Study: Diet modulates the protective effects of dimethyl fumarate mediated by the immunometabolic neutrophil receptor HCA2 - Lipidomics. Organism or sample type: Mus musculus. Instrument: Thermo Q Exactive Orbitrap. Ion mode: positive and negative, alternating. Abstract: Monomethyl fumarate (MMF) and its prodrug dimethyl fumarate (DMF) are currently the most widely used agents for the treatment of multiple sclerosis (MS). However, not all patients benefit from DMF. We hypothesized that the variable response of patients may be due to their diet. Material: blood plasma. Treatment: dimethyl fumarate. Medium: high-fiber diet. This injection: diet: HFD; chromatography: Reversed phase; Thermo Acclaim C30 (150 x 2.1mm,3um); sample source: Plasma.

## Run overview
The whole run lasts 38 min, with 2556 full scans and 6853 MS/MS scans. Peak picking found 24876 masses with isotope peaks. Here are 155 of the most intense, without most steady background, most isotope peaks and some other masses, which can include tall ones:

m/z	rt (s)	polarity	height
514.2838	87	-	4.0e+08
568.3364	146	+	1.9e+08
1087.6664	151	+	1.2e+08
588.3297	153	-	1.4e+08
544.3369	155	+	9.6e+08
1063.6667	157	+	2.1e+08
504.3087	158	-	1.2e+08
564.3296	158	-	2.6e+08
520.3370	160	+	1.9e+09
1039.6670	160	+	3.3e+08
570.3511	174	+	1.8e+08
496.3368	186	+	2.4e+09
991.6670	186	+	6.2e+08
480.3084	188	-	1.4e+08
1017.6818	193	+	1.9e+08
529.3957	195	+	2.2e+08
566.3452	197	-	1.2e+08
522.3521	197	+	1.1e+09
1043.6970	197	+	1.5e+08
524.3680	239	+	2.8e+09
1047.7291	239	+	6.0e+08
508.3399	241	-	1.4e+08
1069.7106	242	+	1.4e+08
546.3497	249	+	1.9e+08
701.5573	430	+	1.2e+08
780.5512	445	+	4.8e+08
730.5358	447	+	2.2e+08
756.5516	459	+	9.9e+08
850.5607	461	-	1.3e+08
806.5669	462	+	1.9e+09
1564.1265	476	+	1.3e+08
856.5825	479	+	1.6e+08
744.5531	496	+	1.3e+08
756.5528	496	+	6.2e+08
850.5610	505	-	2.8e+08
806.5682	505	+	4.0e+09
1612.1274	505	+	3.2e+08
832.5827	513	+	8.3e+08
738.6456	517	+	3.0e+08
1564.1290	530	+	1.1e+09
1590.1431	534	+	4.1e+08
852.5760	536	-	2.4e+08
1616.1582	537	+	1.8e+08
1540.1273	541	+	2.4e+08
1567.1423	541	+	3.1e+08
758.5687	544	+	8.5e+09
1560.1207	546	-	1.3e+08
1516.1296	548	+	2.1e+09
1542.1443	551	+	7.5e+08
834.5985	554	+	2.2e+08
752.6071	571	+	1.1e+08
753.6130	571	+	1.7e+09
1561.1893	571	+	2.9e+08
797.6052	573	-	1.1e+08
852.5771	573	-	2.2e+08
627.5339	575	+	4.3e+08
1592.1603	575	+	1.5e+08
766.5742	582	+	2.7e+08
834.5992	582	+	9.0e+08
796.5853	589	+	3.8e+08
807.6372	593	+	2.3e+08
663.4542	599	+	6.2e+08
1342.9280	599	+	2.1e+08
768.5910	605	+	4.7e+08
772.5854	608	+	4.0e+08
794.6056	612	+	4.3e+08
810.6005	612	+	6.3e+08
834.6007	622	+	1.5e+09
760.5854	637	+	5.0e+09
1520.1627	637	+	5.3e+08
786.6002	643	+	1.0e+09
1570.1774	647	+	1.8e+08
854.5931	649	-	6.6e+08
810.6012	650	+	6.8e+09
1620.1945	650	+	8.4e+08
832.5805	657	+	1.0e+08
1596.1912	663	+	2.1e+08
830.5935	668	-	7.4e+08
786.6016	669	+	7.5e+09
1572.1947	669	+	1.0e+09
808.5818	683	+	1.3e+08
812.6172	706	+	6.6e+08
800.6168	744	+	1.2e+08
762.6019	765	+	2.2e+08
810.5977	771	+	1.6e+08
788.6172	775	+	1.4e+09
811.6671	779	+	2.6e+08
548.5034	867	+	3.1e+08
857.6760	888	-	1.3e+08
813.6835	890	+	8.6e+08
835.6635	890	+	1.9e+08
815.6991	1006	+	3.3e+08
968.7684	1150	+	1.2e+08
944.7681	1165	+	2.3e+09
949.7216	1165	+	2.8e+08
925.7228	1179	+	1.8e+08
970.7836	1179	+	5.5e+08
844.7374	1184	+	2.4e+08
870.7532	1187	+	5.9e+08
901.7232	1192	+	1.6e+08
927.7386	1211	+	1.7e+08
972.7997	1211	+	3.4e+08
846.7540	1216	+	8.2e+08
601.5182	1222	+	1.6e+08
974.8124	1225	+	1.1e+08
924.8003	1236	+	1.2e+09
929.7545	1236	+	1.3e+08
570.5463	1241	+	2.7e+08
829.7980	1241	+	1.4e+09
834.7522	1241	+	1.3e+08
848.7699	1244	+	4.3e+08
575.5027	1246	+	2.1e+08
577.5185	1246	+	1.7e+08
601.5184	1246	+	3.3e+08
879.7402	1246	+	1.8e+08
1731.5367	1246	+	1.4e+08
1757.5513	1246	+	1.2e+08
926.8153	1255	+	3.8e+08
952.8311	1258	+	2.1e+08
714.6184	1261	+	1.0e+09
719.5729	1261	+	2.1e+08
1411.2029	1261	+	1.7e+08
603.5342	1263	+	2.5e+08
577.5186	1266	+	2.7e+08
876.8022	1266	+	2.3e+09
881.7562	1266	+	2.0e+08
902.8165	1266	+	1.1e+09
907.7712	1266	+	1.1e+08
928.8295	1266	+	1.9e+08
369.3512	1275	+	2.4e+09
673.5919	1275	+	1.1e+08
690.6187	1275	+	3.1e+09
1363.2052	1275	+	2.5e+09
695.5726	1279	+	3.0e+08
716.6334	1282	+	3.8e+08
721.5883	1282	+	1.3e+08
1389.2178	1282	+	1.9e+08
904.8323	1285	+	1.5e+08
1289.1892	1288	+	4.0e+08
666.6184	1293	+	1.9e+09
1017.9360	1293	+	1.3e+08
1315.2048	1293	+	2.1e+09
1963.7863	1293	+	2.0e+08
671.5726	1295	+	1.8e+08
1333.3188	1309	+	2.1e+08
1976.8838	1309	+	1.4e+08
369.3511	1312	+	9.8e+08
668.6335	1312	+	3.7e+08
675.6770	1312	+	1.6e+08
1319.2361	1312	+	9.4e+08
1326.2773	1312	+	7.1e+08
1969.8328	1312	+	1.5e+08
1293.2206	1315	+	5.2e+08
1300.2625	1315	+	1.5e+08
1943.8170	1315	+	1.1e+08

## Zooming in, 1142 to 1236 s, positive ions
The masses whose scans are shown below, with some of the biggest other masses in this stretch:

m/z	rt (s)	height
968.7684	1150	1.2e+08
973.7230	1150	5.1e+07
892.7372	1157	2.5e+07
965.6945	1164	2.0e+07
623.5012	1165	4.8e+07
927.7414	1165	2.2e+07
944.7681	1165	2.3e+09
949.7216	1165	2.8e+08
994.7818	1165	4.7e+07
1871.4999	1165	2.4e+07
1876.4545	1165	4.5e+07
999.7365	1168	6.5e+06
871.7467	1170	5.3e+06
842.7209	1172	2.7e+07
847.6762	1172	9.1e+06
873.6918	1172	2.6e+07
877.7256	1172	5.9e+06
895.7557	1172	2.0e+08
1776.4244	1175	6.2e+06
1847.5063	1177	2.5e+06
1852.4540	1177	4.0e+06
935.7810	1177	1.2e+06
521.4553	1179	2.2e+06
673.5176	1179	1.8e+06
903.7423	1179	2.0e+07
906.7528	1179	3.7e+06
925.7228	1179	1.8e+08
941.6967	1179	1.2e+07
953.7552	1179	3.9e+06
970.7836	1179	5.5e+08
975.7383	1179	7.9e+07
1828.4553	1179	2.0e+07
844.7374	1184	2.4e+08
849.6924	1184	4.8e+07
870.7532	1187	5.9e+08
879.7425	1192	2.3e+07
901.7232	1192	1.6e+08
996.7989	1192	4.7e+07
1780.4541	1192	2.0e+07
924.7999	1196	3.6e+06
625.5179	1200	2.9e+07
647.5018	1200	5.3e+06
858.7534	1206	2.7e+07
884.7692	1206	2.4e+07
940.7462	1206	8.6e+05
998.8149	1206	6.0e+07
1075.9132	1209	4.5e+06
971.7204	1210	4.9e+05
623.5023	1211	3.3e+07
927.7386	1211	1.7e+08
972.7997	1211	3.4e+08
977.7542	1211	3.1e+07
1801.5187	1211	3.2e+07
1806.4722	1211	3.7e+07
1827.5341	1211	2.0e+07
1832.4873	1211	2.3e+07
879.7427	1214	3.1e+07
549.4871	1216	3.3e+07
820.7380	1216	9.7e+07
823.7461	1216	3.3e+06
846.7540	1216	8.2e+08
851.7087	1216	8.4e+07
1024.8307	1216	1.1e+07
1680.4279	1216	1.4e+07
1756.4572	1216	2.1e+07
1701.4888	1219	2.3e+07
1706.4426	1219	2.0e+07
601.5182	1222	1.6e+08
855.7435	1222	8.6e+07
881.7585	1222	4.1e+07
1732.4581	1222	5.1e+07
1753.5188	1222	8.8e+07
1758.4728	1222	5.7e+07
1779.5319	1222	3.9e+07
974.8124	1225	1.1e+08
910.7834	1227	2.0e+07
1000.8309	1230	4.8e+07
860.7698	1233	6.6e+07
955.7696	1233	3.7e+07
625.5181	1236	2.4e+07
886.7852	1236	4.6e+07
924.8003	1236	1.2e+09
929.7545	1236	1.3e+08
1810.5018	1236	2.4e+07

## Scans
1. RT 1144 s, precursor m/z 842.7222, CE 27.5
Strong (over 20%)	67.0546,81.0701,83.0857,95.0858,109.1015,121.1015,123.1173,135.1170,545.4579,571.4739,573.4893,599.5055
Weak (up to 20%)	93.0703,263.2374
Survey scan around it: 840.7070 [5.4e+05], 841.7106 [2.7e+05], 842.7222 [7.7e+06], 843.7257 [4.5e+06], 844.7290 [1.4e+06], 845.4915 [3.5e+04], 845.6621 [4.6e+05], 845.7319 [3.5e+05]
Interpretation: Lipid: TG 50:5 (C53H92O6, [M+NH4]+).
Assigned peaks: 599.5055 = C39H67O4+; 573.4893 = C37H65O4+; 571.4739 = C37H63O4+; 545.4579 = C35H61O4+; 263.2374 = C18H31O+; 135.1170 = C10H15+; 123.1173 = C9H15+; 121.1015 = C9H13+; 109.1015 = C8H13+; 95.0858 = C7H11+; 93.0703 = C7H9+; 83.0857 = C6H11+; 81.0701 = C6H9+; 67.0546 = C5H7+

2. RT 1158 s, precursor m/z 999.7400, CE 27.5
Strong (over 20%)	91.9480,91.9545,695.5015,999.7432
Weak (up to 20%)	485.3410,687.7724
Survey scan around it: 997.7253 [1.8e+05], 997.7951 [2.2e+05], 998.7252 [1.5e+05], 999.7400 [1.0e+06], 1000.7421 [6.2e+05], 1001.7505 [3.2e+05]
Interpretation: The ion is C65H100NaO6+. This ion alone may not settle the call.

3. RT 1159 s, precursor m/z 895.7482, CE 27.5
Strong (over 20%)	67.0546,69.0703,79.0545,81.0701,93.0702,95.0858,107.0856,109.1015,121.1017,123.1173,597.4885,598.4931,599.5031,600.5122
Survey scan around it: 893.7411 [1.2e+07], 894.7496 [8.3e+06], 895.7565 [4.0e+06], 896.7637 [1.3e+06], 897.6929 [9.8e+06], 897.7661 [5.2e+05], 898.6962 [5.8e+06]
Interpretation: By mass alone: 123.1173 C9H15+, 121.1017 C9H13+, 109.1015 C8H13+, 107.0856 C8H11+, 95.0858 C7H11+, 93.0702 C7H9+, 81.0701 C6H9+, 79.0545 C6H7+, 69.0703 C5H9+, 67.0546 C5H7+.

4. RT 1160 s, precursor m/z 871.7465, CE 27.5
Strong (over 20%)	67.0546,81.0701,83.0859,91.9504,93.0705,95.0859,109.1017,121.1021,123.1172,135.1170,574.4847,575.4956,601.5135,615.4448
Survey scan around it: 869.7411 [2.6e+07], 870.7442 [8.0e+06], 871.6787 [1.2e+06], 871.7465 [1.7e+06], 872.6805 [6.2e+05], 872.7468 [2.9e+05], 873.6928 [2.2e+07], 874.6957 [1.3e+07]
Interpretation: Best ion formula, uncertain: C54H99N2O6+. This ion alone may not settle the call.
Assigned peaks: 601.5135 = C34H69N2O6+; 574.4847 = C36H64NO4+; 135.1170 = C10H15+; 123.1172 = C9H15+; 121.1021 = C9H13+; 109.1017 = C8H13+; 95.0859 = C7H11+; 93.0705 = C7H9+; 83.0859 = C6H11+; 81.0701 = C6H9+; 67.0546 = C5H7+

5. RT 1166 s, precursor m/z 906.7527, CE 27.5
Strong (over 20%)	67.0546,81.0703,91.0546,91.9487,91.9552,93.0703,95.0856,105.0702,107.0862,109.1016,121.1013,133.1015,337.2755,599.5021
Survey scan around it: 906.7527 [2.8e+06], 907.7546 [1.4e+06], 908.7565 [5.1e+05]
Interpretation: The ion is C58H100NO6+. Likely class: Glycerolipids.
Assigned peaks: 599.5021 = C39H67O4+; 337.2755 = C21H37O3+; 133.1015 = C10H13+; 121.1013 = C9H13+; 109.1016 = C8H13+; 107.0862 = C8H11+; 105.0702 = C8H9+; 95.0856 = C7H11+; 93.0703 = C7H9+; 91.0546 = C7H7+; 81.0703 = C6H9+; 67.0546 = C5H7+

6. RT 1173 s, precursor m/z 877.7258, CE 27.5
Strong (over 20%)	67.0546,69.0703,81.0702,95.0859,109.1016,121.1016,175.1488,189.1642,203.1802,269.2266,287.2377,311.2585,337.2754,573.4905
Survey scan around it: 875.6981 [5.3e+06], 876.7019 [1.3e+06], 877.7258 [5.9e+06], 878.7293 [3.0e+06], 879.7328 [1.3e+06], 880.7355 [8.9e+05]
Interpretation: Likely formula C57H96O6 ([M+H]+, ion C57H97O6+). Likely class: Glycerolipids.
Assigned peaks: 573.4905 = C37H65O4+; 337.2754 = C21H37O3+; 311.2585 = C19H35O3+; 287.2377 = C20H31O+; 269.2266 = C20H29+; 203.1802 = C15H23+; 189.1642 = C14H21+; 175.1488 = C13H19+; 121.1016 = C9H13+; 109.1016 = C8H13+; 95.0859 = C7H11+; 81.0702 = C6H9+; 69.0703 = C5H9+; 67.0546 = C5H7+

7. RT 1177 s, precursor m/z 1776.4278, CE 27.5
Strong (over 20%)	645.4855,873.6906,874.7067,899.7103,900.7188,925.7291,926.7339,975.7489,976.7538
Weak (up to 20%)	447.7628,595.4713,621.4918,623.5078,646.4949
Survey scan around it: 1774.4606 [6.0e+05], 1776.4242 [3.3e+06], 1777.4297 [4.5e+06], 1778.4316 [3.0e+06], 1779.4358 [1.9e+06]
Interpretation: Elutes with scan 6, and together they fit one molecule, C57H96O6, as [M+H]+ there and [2M+Na]+ here. That would make the ion C114H192NaO12+.

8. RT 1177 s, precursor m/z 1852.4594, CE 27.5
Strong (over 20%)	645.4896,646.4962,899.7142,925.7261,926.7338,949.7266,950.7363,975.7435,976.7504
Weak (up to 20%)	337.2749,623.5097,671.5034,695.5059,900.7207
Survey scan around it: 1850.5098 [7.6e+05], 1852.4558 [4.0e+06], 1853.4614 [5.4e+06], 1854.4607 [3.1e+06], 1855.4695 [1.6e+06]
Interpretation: Best ion formula, uncertain: C120H196NaO12+. This ion alone may not settle the call. Much of the strong signal is not assigned to this ion.

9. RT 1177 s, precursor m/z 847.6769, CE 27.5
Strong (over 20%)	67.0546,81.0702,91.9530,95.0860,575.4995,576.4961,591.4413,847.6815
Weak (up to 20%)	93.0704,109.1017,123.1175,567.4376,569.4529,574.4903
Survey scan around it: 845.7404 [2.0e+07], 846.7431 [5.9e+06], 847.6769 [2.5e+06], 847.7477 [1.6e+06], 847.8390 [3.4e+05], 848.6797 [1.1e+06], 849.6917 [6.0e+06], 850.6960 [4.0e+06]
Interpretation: This mass peaks at the same time as that of scan 1, and together they fit one molecule, C53H92O6, as [M+NH4]+ there and [M+Na]+ here. That would make the ion C53H92NaO6+.
Assigned peaks: 847.6815 = C53H92NaO6+ (precursor); 591.4413 = C37H60NaO4+; 575.4995 = C35H68NaO4+; 569.4529 = C35H62NaO4+; 567.4376 = C35H60NaO4+; 123.1175 = C9H15+; 109.1017 = C8H13+; 95.0860 = C7H11+; 93.0704 = C7H9+; 81.0702 = C6H9+; 67.0546 = C5H7+

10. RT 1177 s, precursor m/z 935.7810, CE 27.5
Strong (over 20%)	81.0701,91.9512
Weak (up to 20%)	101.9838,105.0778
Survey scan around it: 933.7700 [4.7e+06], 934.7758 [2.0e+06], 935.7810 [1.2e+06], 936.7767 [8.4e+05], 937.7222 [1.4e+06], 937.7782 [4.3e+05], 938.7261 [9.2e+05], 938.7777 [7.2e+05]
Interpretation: The ion is C59H103N2O6+. This ion alone may not settle the call. Much of the strong signal is not assigned to this ion.

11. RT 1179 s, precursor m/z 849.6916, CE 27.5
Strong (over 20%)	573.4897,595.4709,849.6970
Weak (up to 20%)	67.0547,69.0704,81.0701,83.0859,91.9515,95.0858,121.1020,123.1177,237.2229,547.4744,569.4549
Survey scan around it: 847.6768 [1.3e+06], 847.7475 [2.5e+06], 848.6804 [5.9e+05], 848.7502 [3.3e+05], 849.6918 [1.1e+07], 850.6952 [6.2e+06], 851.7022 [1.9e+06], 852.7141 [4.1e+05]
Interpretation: Best ion formula, uncertain: C53H94NaO6+.
Assigned peaks: 849.6970 = C53H94NaO6+ (precursor); 237.2229 = C16H29O+; 123.1177 = C9H15+; 121.1020 = C9H13+; 95.0858 = C7H11+; 83.0859 = C6H11+; 81.0701 = C6H9+; 69.0704 = C5H9+; 67.0547 = C5H7+

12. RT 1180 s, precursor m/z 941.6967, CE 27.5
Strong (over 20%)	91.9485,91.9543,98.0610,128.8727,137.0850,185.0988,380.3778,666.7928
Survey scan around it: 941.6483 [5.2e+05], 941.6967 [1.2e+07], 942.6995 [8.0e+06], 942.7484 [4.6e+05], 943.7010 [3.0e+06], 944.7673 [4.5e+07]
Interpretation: Best ion formula, uncertain: C59H98KO6+. This ion alone may not settle the call. Much of the strong signal is not assigned to this ion.

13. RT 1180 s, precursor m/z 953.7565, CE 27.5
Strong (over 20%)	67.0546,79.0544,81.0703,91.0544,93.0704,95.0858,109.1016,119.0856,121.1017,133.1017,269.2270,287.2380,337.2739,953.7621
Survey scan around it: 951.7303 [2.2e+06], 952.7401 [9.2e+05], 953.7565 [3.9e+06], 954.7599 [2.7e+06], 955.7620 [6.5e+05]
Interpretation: Best ion formula, uncertain: C63H101O6+.
Assigned peaks: 953.7621 = C63H101O6+ (precursor); 337.2739 = C21H37O3+; 287.2380 = C20H31O+; 269.2270 = C20H29+; 133.1017 = C10H13+; 121.1017 = C9H13+; 119.0856 = C9H11+; 109.1016 = C8H13+; 95.0858 = C7H11+; 93.0704 = C7H9+; 91.0544 = C7H7+; 81.0703 = C6H9+; 79.0544 = C6H7+; 67.0546 = C5H7+

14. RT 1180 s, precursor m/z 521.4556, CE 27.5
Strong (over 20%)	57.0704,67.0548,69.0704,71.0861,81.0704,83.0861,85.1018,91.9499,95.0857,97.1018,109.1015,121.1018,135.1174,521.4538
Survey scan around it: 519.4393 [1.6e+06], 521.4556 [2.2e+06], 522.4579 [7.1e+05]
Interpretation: The ion is C33H61O4+. Likely class: Glycerolipids.
Assigned peaks: 521.4538 = C33H61O4+ (precursor); 135.1174 = C10H15+; 121.1018 = C9H13+; 109.1015 = C8H13+; 97.1018 = C7H13+; 95.0857 = C7H11+; 85.1018 = C6H13+; 83.0861 = C6H11+; 81.0704 = C6H9+; 71.0861 = C5H11+; 69.0704 = C5H9+; 67.0548 = C5H7+; 57.0704 = C4H9+

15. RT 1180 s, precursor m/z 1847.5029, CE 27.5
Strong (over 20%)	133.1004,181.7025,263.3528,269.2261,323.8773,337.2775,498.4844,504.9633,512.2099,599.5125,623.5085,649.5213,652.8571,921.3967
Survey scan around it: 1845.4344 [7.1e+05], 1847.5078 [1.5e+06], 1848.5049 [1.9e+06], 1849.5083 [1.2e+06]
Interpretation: Best ion formula, uncertain: C120H200NO12+. This ion alone may not settle the call. Much of the strong signal is not assigned to this ion.

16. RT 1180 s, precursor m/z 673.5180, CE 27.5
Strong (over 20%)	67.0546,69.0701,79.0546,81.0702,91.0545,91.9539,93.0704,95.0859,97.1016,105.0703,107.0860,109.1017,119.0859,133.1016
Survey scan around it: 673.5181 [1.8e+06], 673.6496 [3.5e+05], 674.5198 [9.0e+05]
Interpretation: By mass alone: 133.1016 C10H13+, 119.0859 C9H11+, 109.1017 C8H13+, 107.0860 C8H11+, 105.0703 C8H9+, 97.1016 C7H13+, 95.0859 C7H11+, 93.0704 C7H9+, 91.0545 C7H7+, 81.0702 C6H9+, 79.0546 C6H7+, 69.0701 C5H9+, 67.0546 C5H7+. Formula candidates: C38H74O7P+, score 0.39; C45H69O4+, score 0.10.

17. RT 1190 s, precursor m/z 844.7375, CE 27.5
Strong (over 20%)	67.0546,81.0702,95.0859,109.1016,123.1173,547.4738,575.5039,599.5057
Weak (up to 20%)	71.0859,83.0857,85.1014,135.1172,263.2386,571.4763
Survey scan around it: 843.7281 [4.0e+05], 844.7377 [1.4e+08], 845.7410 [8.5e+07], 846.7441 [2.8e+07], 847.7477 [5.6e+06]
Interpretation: triacylglycerol; TG 50:4; C53H94O6; [M+NH4]+.
Assigned peaks: 599.5057 = C39H67O4+; 575.5039 = C37H67O4+; 571.4763 = C37H63O4+; 547.4738 = C35H63O4+; 263.2386 = C18H31O+; 135.1172 = C10H15+; 123.1173 = C9H15+; 109.1016 = C8H13+; 95.0859 = C7H11+; 85.1014 = C6H13+; 83.0857 = C6H11+; 81.0702 = C6H9+; 71.0859 = C5H11+; 67.0546 = C5H7+

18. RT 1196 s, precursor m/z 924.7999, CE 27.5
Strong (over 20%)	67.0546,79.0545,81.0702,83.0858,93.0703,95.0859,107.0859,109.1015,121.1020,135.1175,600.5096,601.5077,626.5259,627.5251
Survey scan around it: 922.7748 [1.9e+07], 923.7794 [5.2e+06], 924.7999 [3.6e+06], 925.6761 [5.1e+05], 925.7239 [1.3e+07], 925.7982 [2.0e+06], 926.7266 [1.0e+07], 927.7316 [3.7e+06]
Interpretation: The ion is C59H106NO6+.
Assigned peaks: 135.1175 = C10H15+; 121.1020 = C9H13+; 109.1015 = C8H13+; 107.0859 = C8H11+; 95.0859 = C7H11+; 93.0703 = C7H9+; 83.0858 = C6H11+; 81.0702 = C6H9+; 79.0545 = C6H7+; 67.0546 = C5H7+

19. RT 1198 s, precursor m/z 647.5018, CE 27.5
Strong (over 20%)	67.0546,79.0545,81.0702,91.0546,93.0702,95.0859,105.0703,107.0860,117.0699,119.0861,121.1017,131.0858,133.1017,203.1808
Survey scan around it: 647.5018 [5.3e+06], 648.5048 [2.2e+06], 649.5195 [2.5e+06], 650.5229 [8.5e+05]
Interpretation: The ion is C41H68NaO4+. This ion alone may not settle the call.
Assigned peaks: 203.1808 = C15H23+; 133.1017 = C10H13+; 131.0858 = C10H11+; 121.1017 = C9H13+; 119.0861 = C9H11+; 117.0699 = C9H9+; 107.0860 = C8H11+; 105.0703 = C8H9+; 95.0859 = C7H11+; 93.0702 = C7H9+; 91.0546 = C7H7+; 81.0702 = C6H9+; 79.0545 = C6H7+; 67.0546 = C5H7+

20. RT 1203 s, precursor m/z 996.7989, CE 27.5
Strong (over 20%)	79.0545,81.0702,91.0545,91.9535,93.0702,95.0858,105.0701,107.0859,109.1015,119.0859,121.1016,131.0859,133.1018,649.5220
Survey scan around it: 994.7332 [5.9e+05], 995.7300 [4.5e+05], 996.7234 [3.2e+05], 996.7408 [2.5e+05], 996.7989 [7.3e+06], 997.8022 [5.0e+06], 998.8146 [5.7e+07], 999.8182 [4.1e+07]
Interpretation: Best ion formula, uncertain: C65H106NO6+.
Assigned peaks: 649.5220 = C43H69O4+; 133.1018 = C10H13+; 131.0859 = C10H11+; 121.1016 = C9H13+; 119.0859 = C9H11+; 109.1015 = C8H13+; 107.0859 = C8H11+; 105.0701 = C8H9+; 95.0858 = C7H11+; 93.0702 = C7H9+; 91.0545 = C7H7+; 81.0702 = C6H9+; 79.0545 = C6H7+

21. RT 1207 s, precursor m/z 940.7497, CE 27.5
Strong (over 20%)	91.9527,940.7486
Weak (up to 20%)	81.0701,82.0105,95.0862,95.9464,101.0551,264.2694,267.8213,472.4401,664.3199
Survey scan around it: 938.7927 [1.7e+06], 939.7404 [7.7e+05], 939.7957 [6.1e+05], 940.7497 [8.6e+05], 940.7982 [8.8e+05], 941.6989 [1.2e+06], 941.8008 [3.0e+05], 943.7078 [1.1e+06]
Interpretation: By mass alone: 95.0862 C7H11+, 81.0701 C6H9+. The spectrum may be mixed.

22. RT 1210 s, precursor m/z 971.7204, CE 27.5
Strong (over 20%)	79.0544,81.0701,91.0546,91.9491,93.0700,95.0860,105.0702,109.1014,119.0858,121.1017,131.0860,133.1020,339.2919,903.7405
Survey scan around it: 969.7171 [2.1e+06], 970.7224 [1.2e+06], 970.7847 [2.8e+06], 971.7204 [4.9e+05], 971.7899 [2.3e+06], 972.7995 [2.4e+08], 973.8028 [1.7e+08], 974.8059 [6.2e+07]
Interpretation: By mass alone: 133.1020 C10H13+, 131.0860 C10H11+, 121.1017 C9H13+, 119.0858 C9H11+, 109.1014 C8H13+, 105.0702 C8H9+, 95.0860 C7H11+, 93.0700 C7H9+, 91.0546 C7H7+, 81.0701 C6H9+, 79.0544 C6H7+. The spectrum may be mixed.

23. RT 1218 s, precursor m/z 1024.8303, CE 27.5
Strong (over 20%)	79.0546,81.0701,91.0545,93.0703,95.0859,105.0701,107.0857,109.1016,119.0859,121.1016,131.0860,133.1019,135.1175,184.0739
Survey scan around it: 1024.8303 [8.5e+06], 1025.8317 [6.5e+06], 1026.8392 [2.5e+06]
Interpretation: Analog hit: TG 60:12 | [M+NH4]+ | delta +56.0626 | +C4H8. That gives C67H106O6 ([M+NH4]+). The formula is firmer than the structure.
Assigned peaks: 135.1175 = C10H15+; 133.1019 = C10H13+; 131.0860 = C10H11+; 121.1016 = C9H13+; 119.0859 = C9H11+; 109.1016 = C8H13+; 107.0857 = C8H11+; 105.0701 = C8H9+; 95.0859 = C7H11+; 93.0703 = C7H9+; 91.0545 = C7H7+

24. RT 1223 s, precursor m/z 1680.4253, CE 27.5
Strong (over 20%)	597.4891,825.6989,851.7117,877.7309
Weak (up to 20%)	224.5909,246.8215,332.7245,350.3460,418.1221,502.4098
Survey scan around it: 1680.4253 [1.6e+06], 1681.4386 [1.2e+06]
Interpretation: Best ion formula, uncertain: C106H192NaO12+. This ion alone may not settle the call. Much of the strong signal is not assigned to this ion.

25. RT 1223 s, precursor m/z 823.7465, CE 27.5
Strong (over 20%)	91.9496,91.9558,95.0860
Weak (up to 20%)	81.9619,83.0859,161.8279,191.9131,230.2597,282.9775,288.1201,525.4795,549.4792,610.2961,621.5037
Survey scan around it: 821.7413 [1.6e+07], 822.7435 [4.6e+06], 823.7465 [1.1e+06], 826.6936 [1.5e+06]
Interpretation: By mass alone: 95.0860 C7H11+, 83.0859 C6H11+.

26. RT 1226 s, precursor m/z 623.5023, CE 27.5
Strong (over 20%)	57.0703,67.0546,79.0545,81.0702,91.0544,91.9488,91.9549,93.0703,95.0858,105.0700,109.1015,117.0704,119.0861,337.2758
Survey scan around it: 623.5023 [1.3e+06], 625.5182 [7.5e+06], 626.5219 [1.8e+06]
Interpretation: Best ion formula, uncertain: C41H67O4+.
Assigned peaks: 337.2758 = C21H37O3+; 119.0861 = C9H11+; 117.0704 = C9H9+; 109.1015 = C8H13+; 105.0700 = C8H9+; 95.0858 = C7H11+; 93.0703 = C7H9+; 91.0544 = C7H7+; 81.0702 = C6H9+; 79.0545 = C6H7+; 67.0546 = C5H7+; 57.0703 = C4H9+

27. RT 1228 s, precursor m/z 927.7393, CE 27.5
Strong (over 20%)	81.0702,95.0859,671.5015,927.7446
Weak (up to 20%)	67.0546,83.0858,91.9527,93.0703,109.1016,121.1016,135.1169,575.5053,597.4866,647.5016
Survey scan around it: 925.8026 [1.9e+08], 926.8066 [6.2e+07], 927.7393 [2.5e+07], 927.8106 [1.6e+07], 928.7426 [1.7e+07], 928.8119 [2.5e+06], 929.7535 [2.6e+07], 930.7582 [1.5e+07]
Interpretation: Likely formula C59H100O6 ([M+Na]+, ion C59H100NaO6+).
Assigned peaks: 927.7446 = C59H100NaO6+ (precursor); 671.5015 = C43H68NaO4+; 135.1169 = C10H15+; 121.1016 = C9H13+; 109.1016 = C8H13+; 95.0859 = C7H11+; 93.0703 = C7H9+; 83.0858 = C6H11+; 81.0702 = C6H9+; 67.0546 = C5H7+

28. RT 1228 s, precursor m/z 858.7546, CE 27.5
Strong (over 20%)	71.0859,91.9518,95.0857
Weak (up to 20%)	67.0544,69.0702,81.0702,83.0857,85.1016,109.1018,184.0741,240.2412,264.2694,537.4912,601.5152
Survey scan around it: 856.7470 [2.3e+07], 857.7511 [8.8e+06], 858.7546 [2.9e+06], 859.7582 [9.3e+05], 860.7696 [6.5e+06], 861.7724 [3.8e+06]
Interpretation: The ion is C54H100NO6+. A better scan would help confirm this.
Assigned peaks: 537.4912 = C34H65O4+; 264.2694 = C18H34N+; 109.1018 = C8H13+; 95.0857 = C7H11+; 85.1016 = C6H13+; 83.0857 = C6H11+; 81.0702 = C6H9+; 71.0859 = C5H11+; 69.0702 = C5H9+; 67.0544 = C5H7+

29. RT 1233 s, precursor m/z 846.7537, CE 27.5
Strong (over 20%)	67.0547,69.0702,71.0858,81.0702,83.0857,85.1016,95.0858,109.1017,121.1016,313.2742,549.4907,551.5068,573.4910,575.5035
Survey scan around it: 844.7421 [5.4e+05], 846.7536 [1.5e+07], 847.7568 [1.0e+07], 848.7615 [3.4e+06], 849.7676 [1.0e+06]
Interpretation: [M+NH4]+ of TG 50:3, C53H96O6 (rule-based lipid annotation). Sum composition; the individual chains are not resolved.
Assigned peaks: 575.5035 = C37H67O4+; 573.4910 = C37H65O4+; 551.5068 = C35H67O4+; 549.4907 = C35H65O4+; 313.2742 = C19H37O3+; 121.1016 = C9H13+; 109.1017 = C8H13+; 95.0858 = C7H11+; 85.1016 = C6H13+; 83.0857 = C6H11+; 81.0702 = C6H9+; 71.0858 = C5H11+; 69.0702 = C5H9+; 67.0547 = C5H7+

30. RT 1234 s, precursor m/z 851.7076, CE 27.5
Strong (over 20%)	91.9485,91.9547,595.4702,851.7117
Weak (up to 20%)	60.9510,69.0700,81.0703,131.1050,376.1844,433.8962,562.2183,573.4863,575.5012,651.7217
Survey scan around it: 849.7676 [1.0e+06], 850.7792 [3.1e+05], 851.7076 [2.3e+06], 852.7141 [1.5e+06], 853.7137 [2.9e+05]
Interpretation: Comes out with scan 29, and together they fit one molecule, C53H96O6, as [M+NH4]+ there and [M+Na]+ here. That would make the ion C53H96NaO6+.

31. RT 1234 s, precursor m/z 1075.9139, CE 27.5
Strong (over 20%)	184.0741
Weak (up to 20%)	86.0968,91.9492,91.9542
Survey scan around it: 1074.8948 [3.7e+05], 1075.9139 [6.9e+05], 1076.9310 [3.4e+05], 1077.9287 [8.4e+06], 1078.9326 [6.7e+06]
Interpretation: Tentatively CCCCCC=CCC=CCCCCCCCCCCCC(=O)NC(COP(=O)([O-])OCC[N+](C)(C)C)C(C=CCCCCCCCCCCCCC)OC(=O)CCCCCCCCCC=CCCCCCCCC or a related isomer (C65H123N2O7P, [M+H]+).
Assigned peaks: 184.0741 = C5H15NO4P+; 86.0968 = C5H12N+

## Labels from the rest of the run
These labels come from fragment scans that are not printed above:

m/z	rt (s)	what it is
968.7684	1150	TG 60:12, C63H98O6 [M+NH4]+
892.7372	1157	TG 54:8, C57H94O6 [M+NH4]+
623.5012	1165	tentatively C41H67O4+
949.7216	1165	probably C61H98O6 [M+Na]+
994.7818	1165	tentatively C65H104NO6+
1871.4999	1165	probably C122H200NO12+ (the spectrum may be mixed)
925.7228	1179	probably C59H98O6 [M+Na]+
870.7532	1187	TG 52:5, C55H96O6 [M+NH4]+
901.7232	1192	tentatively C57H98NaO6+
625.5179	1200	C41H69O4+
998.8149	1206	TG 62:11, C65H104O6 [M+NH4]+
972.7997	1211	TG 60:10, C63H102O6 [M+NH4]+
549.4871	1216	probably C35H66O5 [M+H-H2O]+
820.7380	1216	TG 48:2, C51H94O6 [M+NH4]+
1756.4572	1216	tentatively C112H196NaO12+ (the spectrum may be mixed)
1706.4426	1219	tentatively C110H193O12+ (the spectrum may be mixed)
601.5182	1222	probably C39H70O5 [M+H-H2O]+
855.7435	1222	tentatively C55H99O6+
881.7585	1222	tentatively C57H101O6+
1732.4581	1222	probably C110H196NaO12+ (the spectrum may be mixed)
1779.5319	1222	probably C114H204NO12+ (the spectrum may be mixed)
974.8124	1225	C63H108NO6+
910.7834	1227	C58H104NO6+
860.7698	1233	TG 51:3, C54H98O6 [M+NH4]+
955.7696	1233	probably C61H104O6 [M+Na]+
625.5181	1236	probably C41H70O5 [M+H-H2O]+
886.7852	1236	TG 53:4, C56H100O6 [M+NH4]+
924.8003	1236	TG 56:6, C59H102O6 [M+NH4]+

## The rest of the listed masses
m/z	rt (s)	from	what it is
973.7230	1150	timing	probably [M+Na]+ of the molecule that gives 968.7684 (TG 60:12)
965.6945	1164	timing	probably [M+K]+ of the molecule that gives 949.7216 (C61H98O6)
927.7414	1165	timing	probably [M+H]+ of the molecule that gives 949.7216 (C61H98O6)
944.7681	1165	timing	probably [M+NH4]+ of the molecule that gives 949.7216 (C61H98O6)
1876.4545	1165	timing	probably [2M+Na]+ of the molecule that gives 949.7216 (C61H98O6)
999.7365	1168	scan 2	probably C65H100NaO6+
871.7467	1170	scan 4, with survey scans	probably an isotope peak of 868.7367, and not the ion that its scan alone suggests
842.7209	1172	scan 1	TG 50:5, C53H92O6 [M+NH4]+
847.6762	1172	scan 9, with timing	probably [M+Na]+ of the molecule that gives 842.7209 (TG 50:5)
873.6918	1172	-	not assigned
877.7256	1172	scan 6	probably C57H96O6 [M+H]+
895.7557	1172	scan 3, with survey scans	probably an isotope peak of 894.7526
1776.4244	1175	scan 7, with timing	probably [2M+Na]+ of the molecule that gives 877.7256 (C57H96O6)
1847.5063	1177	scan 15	tentatively C120H200NO12+ (the spectrum may be mixed)
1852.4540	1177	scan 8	tentatively C120H196NaO12+ (the spectrum may be mixed)
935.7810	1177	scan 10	probably C59H103N2O6+ (the spectrum may be mixed)
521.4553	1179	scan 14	C33H61O4+
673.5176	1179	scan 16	not assigned
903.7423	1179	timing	probably [M+H]+ of the molecule that gives 925.7228 (C59H98O6)
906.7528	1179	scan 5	C58H100NO6+
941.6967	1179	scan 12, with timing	probably [M+K]+ of the molecule that gives 925.7228 (C59H98O6)
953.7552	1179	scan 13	tentatively C63H101O6+, which with 975.7383 and 970.7836 fits [M+H]+ of C63H100O6
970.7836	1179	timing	probably [M+NH4]+ of the molecule that gives 953.7552 (tentatively C63H100O6)
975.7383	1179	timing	probably [M+Na]+ of the molecule that gives 953.7552 (tentatively C63H100O6)
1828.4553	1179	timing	probably [2M+Na]+ of the molecule that gives 925.7228 (C59H98O6)
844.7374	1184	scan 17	TG 50:4, C53H94O6 [M+NH4]+
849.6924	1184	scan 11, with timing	probably [M+Na]+ of the molecule that gives 844.7374 (TG 50:4)
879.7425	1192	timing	probably [M+H]+ of the molecule that gives 901.7232 (tentatively C57H98O6)
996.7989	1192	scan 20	tentatively C65H106NO6+
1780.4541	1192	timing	probably [2M+Na]+ of the molecule that gives 901.7232 (tentatively C57H98O6)
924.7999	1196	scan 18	C59H106NO6+
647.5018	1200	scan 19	probably C41H68NaO4+
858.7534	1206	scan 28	probably C54H100NO6+
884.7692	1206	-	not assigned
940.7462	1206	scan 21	not assigned
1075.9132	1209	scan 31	tentatively CCCCCC=CCC=CCCCCCCCCCCCC(=O)NC(COP(=O)([O-])OCC[N+](C)(C)C)C(C=CCCCCCCCCCCCCC)OC(=O)CCCCCCCCCC=CCCCCCCCC or an isomer, C65H123N2O7P [M+H]+
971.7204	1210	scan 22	not assigned
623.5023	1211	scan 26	tentatively C41H67O4+
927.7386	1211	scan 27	probably C59H100O6 [M+Na]+
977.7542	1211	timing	probably [M+Na]+ of the molecule that gives 972.7997 (TG 60:10)
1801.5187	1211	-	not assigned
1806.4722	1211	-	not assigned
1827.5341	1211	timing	probably [2M+NH4]+ of the molecule that gives 927.7386 (C59H100O6)
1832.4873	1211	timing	probably [2M+Na]+ of the molecule that gives 927.7386 (C59H100O6)
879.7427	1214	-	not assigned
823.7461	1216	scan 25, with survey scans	probably an isotope peak of 820.7380
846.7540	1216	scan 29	TG 50:3, C53H96O6 [M+NH4]+
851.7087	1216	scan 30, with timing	probably [M+Na]+ of the molecule that gives 846.7540 (TG 50:3)
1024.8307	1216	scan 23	probably C67H106O6 [M+NH4]+
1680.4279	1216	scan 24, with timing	probably [2M+Na]+ of the molecule that gives 846.7540 (TG 50:3)
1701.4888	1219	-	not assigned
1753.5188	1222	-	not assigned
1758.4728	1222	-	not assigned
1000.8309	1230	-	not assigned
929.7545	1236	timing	probably [M+Na]+ of the molecule that gives 924.8003 (TG 56:6)
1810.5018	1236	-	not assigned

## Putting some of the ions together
- At 1150 s, 2 masses probably come from one molecule, TG 60:12 (C63H98O6): 968.7684 [M+NH4]+ and 973.7230 [M+Na]+.
- At 1165 s, 5 masses probably come from one molecule, C61H98O6: 949.7216 [M+Na]+, 927.7414 [M+H]+, 944.7681 [M+NH4]+, 965.6945 [M+K]+ and 1876.4545 [2M+Na]+.
- At 1172 s, 2 masses probably come from one molecule, TG 50:5 (C53H92O6): 842.7209 [M+NH4]+ and 847.6762 [M+Na]+.
- At 1172 s, 2 masses probably come from one molecule, C57H96O6: 877.7256 [M+H]+ and 1776.4244 [2M+Na]+.
- At 1179 s, 4 masses probably come from one molecule, C59H98O6: 925.7228 [M+Na]+, 903.7423 [M+H]+, 941.6967 [M+K]+ and 1828.4553 [2M+Na]+.
- At 1179 s, 3 masses probably come from one molecule, C63H100O6: 953.7552 [M+H]+, 975.7383 [M+Na]+ and 970.7836 [M+NH4]+.
- At 1184 s, 2 masses probably come from one molecule, TG 50:4 (C53H94O6): 844.7374 [M+NH4]+ and 849.6924 [M+Na]+.
- At 1192 s, 3 masses probably come from one molecule, C57H98O6: 901.7232 [M+Na]+, 879.7425 [M+H]+ and 1780.4541 [2M+Na]+.
- At 1211 s, 2 masses probably come from one molecule, TG 60:10 (C63H102O6): 972.7997 [M+NH4]+ and 977.7542 [M+Na]+.
- At 1211 s, 3 masses probably come from one molecule, C59H100O6: 927.7386 [M+Na]+, 1832.4873 [2M+Na]+ and 1827.5341 [2M+NH4]+.
- At 1216 s, 3 masses probably come from one molecule, TG 50:3 (C53H96O6): 846.7540 [M+NH4]+, 851.7087 [M+Na]+ and 1680.4279 [2M+Na]+.
- At 1236 s, 2 masses probably come from one molecule, TG 56:6 (C59H102O6): 924.8003 [M+NH4]+ and 929.7545 [M+Na]+.